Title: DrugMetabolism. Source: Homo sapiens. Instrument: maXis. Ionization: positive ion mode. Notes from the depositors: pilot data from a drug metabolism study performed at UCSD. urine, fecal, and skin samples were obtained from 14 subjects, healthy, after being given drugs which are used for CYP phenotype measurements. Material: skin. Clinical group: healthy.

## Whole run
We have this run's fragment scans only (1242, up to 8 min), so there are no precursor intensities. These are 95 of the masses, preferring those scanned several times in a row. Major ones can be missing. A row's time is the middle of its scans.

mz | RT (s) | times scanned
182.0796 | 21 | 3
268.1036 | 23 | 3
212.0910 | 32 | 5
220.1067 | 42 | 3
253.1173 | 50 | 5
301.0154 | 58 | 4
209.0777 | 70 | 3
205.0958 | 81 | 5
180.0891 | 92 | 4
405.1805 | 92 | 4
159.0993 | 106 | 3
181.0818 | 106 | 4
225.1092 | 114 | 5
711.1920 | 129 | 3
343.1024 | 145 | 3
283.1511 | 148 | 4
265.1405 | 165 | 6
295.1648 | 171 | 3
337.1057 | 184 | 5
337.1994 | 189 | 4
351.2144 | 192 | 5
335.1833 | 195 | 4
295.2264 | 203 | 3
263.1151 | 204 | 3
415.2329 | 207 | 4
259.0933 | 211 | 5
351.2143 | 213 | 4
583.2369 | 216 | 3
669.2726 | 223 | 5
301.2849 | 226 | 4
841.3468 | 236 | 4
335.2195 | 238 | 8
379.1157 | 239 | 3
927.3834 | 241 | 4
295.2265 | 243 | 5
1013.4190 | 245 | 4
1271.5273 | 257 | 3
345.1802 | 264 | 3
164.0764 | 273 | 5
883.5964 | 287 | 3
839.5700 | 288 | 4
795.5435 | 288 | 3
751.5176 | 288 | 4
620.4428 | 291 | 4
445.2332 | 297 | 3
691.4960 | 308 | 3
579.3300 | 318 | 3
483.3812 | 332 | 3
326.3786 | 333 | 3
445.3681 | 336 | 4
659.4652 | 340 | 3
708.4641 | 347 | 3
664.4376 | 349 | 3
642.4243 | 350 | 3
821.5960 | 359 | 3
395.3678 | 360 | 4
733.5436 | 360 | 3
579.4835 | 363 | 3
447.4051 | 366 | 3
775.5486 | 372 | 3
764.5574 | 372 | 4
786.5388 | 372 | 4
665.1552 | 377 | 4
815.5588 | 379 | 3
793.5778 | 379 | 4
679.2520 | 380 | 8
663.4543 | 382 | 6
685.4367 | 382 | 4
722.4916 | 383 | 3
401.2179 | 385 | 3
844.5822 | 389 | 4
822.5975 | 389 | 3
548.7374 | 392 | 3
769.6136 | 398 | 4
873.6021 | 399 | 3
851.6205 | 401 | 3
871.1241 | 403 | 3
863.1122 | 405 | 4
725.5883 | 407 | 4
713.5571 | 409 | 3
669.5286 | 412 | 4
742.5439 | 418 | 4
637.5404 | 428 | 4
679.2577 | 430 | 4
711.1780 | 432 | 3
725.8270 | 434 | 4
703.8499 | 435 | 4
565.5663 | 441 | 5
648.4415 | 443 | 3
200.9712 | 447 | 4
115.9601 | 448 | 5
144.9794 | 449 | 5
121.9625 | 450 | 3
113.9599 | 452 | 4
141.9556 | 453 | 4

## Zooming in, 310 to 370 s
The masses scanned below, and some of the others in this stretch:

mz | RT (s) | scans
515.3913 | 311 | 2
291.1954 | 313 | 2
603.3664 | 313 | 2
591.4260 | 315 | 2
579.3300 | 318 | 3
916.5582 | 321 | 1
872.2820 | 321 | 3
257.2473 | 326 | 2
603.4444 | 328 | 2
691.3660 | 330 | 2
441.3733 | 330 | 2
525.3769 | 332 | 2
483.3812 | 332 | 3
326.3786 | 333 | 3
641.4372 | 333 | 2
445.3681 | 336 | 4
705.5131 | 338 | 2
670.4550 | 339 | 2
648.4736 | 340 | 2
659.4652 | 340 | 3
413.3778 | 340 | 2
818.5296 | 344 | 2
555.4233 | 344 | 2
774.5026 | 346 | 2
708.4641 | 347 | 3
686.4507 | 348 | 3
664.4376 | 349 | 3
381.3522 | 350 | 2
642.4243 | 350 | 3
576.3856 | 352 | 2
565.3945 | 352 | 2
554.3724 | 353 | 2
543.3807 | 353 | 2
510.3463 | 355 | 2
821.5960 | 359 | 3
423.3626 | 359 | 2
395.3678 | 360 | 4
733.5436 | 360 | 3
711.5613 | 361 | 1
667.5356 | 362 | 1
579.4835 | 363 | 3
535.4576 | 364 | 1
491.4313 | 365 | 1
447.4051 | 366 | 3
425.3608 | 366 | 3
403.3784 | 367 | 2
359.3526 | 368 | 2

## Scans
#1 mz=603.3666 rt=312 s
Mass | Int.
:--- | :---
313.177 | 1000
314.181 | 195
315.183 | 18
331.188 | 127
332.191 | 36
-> Ion formula C36H52NaO6+; adduct and structure open. Confidence 0.99.

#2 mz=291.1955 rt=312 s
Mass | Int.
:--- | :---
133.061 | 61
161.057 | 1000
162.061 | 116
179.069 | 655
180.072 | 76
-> [M+H]+, C18H26O3, CCC(CCCC)COC(=O)C=Cc1ccc(OC)cc1, Octinoxate [level 2] Regioisomers cannot be ruled out by MS2.
Fragment ions:
- 179.069 = C10H11O3+ (*OC(=O)C=Cc1ccc(OC)cc1)
- 161.057 = C10H9O2+ (*C(=O)C=Cc1ccc(OC)cc1)

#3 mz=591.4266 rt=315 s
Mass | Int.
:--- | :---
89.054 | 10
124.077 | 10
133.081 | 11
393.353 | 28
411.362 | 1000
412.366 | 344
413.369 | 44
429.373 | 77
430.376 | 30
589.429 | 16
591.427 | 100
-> Ion C35H59O7+, likely [M+H]+ of C35H58O7; structure open. Confidence 0.95.
Fragment ions:
- 591.427 = precursor
- 429.373 = C29H49O2+
- 411.362 = C29H47O+
Structure candidates for C35H58O7 [M+H]+, most likely first:
- CCC(CCC(C)C1CCC2C3C(=O)C=C4CC(OC5OC(CO)C(O)C(O)C5O)CCC4(C)C3CCC12C)C(C)C (47%)
- not listed (53%)

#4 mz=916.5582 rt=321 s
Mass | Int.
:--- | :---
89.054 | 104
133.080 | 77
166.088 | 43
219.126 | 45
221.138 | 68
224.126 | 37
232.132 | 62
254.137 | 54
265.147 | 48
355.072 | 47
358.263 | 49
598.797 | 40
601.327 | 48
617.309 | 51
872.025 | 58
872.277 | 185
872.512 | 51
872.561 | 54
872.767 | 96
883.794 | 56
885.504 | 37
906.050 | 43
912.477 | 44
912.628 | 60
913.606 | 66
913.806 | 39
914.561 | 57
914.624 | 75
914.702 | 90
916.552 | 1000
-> Losses from the precursor: CH5N to 885.504, CO2 to 872.561.

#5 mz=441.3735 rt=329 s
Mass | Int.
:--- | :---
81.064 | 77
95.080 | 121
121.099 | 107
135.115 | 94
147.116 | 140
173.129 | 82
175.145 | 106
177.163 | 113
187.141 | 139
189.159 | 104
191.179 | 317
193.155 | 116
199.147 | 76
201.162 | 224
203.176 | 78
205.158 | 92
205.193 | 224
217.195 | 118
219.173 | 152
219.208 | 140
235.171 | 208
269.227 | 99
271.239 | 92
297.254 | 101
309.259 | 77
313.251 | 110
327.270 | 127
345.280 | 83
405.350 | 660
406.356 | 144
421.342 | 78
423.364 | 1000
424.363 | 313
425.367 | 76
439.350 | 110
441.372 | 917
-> Ion formula C30H49O2+; adduct and structure open. Confidence 0.99.
Fragment ions:
- 441.372 = precursor
- 423.364 = C30H47O+ loss of H2O
- 405.350 = C30H45+ loss of 2 H2O
- 345.280 = C23H37O2+ loss of C7H12
- 327.270 = C23H35O+
- 313.251 = C22H33O+
- 297.254 = C22H33+
- 271.239 = C20H31+
- 269.227 = C20H29+
- 219.208 = C16H27+
- 219.173 = C15H23O+
- 217.195 = C16H25+
- 205.193 = C15H25+
- 205.158 = C14H21O+
- 203.176 = C15H23+
- 201.162 = C15H21+
- 199.147 = C15H19+
- 193.155 = C13H21O+
- 191.179 = C14H23+
- 177.163 = C13H21+
- 175.145 = C13H19+
- 147.116 = C11H15+
- 135.115 = C10H15+

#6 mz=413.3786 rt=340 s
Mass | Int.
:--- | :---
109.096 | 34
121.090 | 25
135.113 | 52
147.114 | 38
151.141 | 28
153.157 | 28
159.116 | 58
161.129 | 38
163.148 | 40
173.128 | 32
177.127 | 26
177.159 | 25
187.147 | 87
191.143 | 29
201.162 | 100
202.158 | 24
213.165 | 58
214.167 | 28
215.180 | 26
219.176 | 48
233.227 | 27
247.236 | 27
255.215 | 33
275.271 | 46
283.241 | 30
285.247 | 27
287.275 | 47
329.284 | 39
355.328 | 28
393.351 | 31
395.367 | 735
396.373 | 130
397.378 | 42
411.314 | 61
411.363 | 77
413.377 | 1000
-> Ion formula probably C29H49O+. Confidence 0.88.
Fragment ions:
- 413.377 = precursor
- 395.367 = C29H47+ loss of H2O
- 329.284 = C23H37O+ loss of C6H12
- 283.241 = C21H31+
- 275.271 = C20H35+
- 201.162 = C15H21+
- 187.147 = C14H19+
- 163.148 = C12H19+
- 159.116 = C12H15+

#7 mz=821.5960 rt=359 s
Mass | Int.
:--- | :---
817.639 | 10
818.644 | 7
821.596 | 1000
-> Ion formula probably C42H86NaO13+. This ion alone may not settle the call.

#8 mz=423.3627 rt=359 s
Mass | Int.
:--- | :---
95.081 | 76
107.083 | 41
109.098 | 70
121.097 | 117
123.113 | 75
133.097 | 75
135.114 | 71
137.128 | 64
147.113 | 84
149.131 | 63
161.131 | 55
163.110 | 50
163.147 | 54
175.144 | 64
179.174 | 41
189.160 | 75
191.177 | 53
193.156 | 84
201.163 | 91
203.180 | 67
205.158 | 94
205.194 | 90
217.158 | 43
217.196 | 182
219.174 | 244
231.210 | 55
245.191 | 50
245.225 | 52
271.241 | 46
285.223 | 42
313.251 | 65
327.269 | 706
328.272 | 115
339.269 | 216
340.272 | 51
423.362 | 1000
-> Ion formula probably C30H47O+. Confidence 0.88.
Fragment ions:
- 423.362 = precursor
- 339.269 = C24H35O+ loss of C6H12
- 327.269 = C23H35O+ loss of C7H12
- 313.251 = C22H33O+
- 271.241 = C20H31+
- 245.225 = C18H29+
- 245.191 = C17H25O+
- 231.210 = C17H27+
- 219.174 = C15H23O+
- 217.196 = C16H25+
- 217.158 = C15H21O+
- 205.194 = C15H25+
- 205.158 = C14H21O+
- 203.180 = C15H23+
- 201.163 = C15H21+
- 193.156 = C13H21O+
- 191.177 = C14H23+
- 163.147 = C12H19+
- 163.110 = C11H15O+
- 161.131 = C12H17+
- 149.131 = C11H17+

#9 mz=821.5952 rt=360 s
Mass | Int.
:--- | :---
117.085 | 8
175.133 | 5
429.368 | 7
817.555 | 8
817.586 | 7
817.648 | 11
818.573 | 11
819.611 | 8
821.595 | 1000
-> Ion formula probably C42H86NaO13+. This ion alone may not settle the call.

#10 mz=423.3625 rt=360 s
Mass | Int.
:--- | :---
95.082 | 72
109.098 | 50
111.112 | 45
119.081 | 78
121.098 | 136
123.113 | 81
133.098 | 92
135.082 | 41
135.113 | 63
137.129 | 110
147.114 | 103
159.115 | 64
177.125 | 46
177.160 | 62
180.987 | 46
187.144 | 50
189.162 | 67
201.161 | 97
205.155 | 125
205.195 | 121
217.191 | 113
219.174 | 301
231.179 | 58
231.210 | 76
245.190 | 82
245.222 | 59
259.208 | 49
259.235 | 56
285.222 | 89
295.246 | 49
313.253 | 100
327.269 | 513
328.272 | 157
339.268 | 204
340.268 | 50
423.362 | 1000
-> Ion C30H47O+, likely [M+H]+ of C30H46O; structure open. Confidence 0.83.
Fragment ions:
- 423.362 = precursor
- 339.268 = C24H35O+ loss of C6H12
- 327.269 = C23H35O+ loss of C7H12
- 313.253 = C22H33O+
- 285.222 = C20H29O+
- 245.222 = C18H29+
- 245.190 = C17H25O+
- 231.210 = C17H27+
- 219.174 = C15H23O+
- 205.195 = C15H25+
- 205.155 = C14H21O+
- 201.161 = C15H21+
- 189.162 = C14H21+
- 177.125 = C12H17O+
- 159.115 = C12H15+
- 147.114 = C11H15+

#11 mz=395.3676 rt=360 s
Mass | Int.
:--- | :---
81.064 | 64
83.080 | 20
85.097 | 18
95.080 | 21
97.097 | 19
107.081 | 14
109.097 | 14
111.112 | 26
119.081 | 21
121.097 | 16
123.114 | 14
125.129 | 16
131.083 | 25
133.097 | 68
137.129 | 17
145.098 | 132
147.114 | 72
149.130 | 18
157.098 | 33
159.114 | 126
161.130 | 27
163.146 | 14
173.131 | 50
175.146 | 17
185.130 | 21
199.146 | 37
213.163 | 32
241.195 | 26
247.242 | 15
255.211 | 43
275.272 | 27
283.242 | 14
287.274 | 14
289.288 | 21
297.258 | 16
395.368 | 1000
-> Ion formula probably C29H47+. Confidence 0.88. Likely class: Steroids and steroid derivatives.
Fragment ions:
- 395.368 = precursor
- 297.258 = C22H33+ loss of C7H14
- 289.288 = C21H37+
- 287.274 = C21H35+
- 283.242 = C21H31+
- 275.272 = C20H35+
- 255.211 = C19H27+
- 247.242 = C18H31+
- 241.195 = C18H25+
- 213.163 = C16H21+
- 199.146 = C15H19+
- 185.130 = C14H17+
- 175.146 = C13H19+
- 173.131 = C13H17+
- 163.146 = C12H19+
- 161.130 = C12H17+
- 159.114 = C12H15+
- 149.130 = C11H17+
- 147.114 = C11H15+
Structure candidates, most likely first:
- Ikshusterol, CCC(CCC(C)C1CCC2C3C(O)C=C4CC(O)CCC4(C)C3CCC12C)C(C)C as [M+H-2H2O]+ (19%)
- Stigmast-4-ene-3,6-diol, CCC(CCC(C)C1CCC2C3CC(O)C4=CC(O)CCC4(C)C3CCC12C)C(C)C as [M+H-2H2O]+ (4%)
- CCC(CCC(C)C1CCC2C3C=CC4=CC=CCC4(C)C3CCC12C)C(C)C as [M+H]+ (4%)
- not listed (73%)

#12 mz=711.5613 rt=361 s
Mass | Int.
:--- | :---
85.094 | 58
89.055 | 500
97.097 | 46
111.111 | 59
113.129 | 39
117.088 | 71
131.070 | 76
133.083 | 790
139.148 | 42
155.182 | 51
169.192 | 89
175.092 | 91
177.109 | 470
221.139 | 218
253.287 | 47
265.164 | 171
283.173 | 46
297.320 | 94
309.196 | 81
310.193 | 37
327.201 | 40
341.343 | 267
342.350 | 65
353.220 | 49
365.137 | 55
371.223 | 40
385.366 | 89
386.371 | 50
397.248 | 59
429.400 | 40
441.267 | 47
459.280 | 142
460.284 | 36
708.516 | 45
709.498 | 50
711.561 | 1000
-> Ion C38H79O11+, likely [M+H]+ of C38H78O11; structure open. Confidence 0.80.
Fragment ions:
- 711.561 = precursor
- 459.280 = C20H43O11+
- 441.267 = C20H41O10+
- 385.366 = C24H49O3+
- 327.201 = C14H31O8+
- 283.173 = C12H27O7+
- 265.164 = C12H25O6+
- 253.287 = C18H37+
- 169.192 = C12H25+
- 139.148 = C10H19+
- 131.070 = C6H11O3+
Structure candidates for C38H78O11 [M+H]+, most likely first:
- CCCCCCCCCCCCCCCCCCOCCOCCOCCOCCOCCOCCOCCOCCOCCOCCO (44%)
- not listed (56%)

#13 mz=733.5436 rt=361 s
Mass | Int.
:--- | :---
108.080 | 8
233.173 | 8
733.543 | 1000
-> Comes out with scan 12, and the two masses fit one molecule, C38H78O11, as [M+H]+ there and [M+Na]+ here. So this ion is probably C38H78NaO11+.

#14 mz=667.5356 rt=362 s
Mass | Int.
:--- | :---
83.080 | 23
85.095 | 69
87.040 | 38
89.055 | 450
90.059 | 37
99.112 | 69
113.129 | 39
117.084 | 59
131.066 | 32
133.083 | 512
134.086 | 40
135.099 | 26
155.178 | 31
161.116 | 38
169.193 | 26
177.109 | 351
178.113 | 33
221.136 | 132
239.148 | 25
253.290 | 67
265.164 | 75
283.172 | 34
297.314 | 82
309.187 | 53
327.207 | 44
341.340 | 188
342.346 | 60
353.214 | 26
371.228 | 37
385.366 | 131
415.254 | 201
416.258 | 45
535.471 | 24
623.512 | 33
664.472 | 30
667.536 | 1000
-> Ion formula probably C36H75O10+. Confidence 0.83.
Fragment ions:
- 667.536 = precursor
- 535.471 = C34H63O4+
- 415.254 = C18H39O10+
- 385.366 = C24H49O3+
- 371.228 = C16H35O9+
- 353.214 = C16H33O8+
- 341.340 = C22H45O2+
- 309.187 = C14H29O7+
- 297.314 = C20H41O+
- 283.172 = C12H27O7+
- 265.164 = C12H25O6+
- 239.148 = C10H23O6+
- 169.193 = C12H25+
- 161.116 = C8H17O3+
- 155.178 = C11H23+
- 135.099 = C6H15O3+

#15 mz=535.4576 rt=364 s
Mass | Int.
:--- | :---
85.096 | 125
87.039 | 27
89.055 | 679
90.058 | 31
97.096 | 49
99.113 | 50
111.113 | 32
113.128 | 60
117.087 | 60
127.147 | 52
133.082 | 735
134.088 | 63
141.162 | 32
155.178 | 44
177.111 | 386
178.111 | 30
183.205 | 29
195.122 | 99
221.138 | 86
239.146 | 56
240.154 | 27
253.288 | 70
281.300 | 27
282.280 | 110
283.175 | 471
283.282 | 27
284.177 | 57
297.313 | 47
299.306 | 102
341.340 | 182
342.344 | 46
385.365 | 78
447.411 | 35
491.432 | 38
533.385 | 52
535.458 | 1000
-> Ion C30H63O7+, likely [M+H]+ of C30H62O7; structure open.

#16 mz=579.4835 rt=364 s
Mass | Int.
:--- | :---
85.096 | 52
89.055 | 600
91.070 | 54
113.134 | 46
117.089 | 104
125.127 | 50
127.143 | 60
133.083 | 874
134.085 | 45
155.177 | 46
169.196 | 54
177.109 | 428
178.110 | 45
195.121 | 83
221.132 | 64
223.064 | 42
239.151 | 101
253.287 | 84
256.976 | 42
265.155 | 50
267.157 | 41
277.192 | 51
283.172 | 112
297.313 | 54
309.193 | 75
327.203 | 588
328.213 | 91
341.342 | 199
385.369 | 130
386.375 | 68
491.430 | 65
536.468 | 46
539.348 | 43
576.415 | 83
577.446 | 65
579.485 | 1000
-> Ion formula C32H67O8+; adduct and structure open.

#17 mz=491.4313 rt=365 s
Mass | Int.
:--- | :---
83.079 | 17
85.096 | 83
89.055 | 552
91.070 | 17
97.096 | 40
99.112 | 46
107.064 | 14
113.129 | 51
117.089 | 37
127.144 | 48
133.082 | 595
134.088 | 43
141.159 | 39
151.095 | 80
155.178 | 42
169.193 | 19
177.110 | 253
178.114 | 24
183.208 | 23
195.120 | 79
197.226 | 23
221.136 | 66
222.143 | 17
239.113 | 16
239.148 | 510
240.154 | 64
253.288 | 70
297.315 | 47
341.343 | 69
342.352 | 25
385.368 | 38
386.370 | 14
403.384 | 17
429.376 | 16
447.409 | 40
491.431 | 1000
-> Ion C28H59O6+, likely [M+H]+ of C28H58O6; structure open.

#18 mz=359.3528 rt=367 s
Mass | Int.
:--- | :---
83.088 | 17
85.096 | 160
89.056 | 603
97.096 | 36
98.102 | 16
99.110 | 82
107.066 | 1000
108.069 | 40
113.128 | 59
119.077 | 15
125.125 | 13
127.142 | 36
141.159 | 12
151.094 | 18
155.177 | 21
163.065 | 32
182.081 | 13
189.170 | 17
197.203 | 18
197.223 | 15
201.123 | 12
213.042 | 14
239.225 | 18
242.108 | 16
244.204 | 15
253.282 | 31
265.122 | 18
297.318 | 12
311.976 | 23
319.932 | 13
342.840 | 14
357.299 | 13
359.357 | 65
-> Ion formula C22H47O3+; adduct and structure open. A better scan would help confirm this. Some main peaks are unassigned, so the spectrum may be mixed.

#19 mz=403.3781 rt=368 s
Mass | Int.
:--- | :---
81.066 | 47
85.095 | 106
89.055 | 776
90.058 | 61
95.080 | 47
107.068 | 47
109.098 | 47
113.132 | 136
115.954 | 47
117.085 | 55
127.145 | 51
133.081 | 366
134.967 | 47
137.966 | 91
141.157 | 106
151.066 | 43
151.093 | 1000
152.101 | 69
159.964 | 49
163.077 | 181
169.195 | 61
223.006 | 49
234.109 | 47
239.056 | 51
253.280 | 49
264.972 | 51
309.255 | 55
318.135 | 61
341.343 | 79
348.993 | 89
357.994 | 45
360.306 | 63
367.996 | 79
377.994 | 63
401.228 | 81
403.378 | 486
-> Ion C24H51O4+, likely [M+H]+ of C24H50O4; structure open. Some main peaks are unassigned, so the spectrum may be mixed.

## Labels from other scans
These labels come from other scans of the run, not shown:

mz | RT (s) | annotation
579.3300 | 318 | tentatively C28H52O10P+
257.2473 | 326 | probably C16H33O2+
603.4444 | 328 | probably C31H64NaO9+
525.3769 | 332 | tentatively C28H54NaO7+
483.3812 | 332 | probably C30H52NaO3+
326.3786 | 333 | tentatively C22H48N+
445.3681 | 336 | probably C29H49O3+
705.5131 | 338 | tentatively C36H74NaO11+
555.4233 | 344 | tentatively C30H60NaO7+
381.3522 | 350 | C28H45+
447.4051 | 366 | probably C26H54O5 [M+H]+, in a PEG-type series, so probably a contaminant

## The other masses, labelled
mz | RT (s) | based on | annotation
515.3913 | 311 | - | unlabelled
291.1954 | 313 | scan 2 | putatively Octinoxate, C18H26O3 [M+H]+, usually a lab contaminant
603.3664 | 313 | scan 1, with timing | probably [2M+Na]+ of the molecule that gives 291.1954 (putatively Octinoxate), usually a lab contaminant
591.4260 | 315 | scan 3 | probably C35H58O7 [M+H]+
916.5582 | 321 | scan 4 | unlabelled
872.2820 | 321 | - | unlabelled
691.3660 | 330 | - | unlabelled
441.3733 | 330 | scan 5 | C30H49O2+
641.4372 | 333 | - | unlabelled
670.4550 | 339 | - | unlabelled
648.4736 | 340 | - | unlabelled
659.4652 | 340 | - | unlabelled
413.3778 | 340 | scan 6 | tentatively C29H49O+
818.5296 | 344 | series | probably an ethoxylated polymer, one of a series 44.026 Da apart in neutral mass
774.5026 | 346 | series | probably an ethoxylated polymer, one of a series 44.026 Da apart in neutral mass
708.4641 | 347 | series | probably an ethoxylated polymer, one of a series 44.026 Da apart in neutral mass
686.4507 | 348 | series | probably an ethoxylated polymer, one of a series 44.026 Da apart in neutral mass
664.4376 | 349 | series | probably an ethoxylated polymer, one of a series 44.026 Da apart in neutral mass
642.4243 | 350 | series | probably an ethoxylated polymer, one of a series 44.026 Da apart in neutral mass
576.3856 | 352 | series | probably an ethoxylated polymer, one of a series 44.026 Da apart in neutral mass
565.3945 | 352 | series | probably an ethoxylated polymer, one of a series 44.026 Da apart in neutral mass
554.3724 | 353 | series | probably an ethoxylated polymer, one of a series 44.026 Da apart in neutral mass
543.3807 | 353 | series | probably an ethoxylated polymer, one of a series 44.026 Da apart in neutral mass
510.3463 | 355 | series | probably an ethoxylated polymer, one of a series 44.026 Da apart in neutral mass
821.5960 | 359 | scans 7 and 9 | tentatively C42H86NaO13+
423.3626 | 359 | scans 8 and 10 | probably C30H46O [M+H]+
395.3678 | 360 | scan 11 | tentatively C29H47+
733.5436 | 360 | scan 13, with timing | probably [M+Na]+ of the molecule that gives 711.5613 (C38H78O11)
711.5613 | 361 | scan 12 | probably C38H78O11 [M+H]+
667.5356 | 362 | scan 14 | tentatively C36H75O10+
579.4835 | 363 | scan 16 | probably C32H67O8+, in a PEG-type series, so probably a contaminant
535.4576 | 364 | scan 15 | probably C30H62O7 [M+H]+, in a PEG-type series, so probably a contaminant
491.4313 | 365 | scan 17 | probably C28H58O6 [M+H]+, in a PEG-type series, so probably a contaminant
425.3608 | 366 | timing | probably [M+Na]+ of the molecule that gives 403.3784 (C24H50O4), in a PEG-type series, so probably a contaminant
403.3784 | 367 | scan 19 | probably C24H50O4 [M+H]+ (the spectrum may be mixed), in a PEG-type series, so probably a contaminant
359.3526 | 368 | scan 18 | probably C22H47O3+ (the spectrum may be mixed), in a PEG-type series, so probably a contaminant

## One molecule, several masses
- At 313 s, 2 masses probably come from one molecule, putatively Octinoxate (C18H26O3), usually a lab contaminant: 291.1954 [M+H]+ and 603.3664 [2M+Na]+.
- At 361 s, 2 masses probably come from one molecule, C38H78O11: 711.5613 [M+H]+ and 733.5436 [M+Na]+.
- At 367 s, 2 masses probably come from one molecule, C24H50O4, in a PEG-type series, so probably a contaminant: 403.3784 [M+H]+ and 425.3608 [M+Na]+.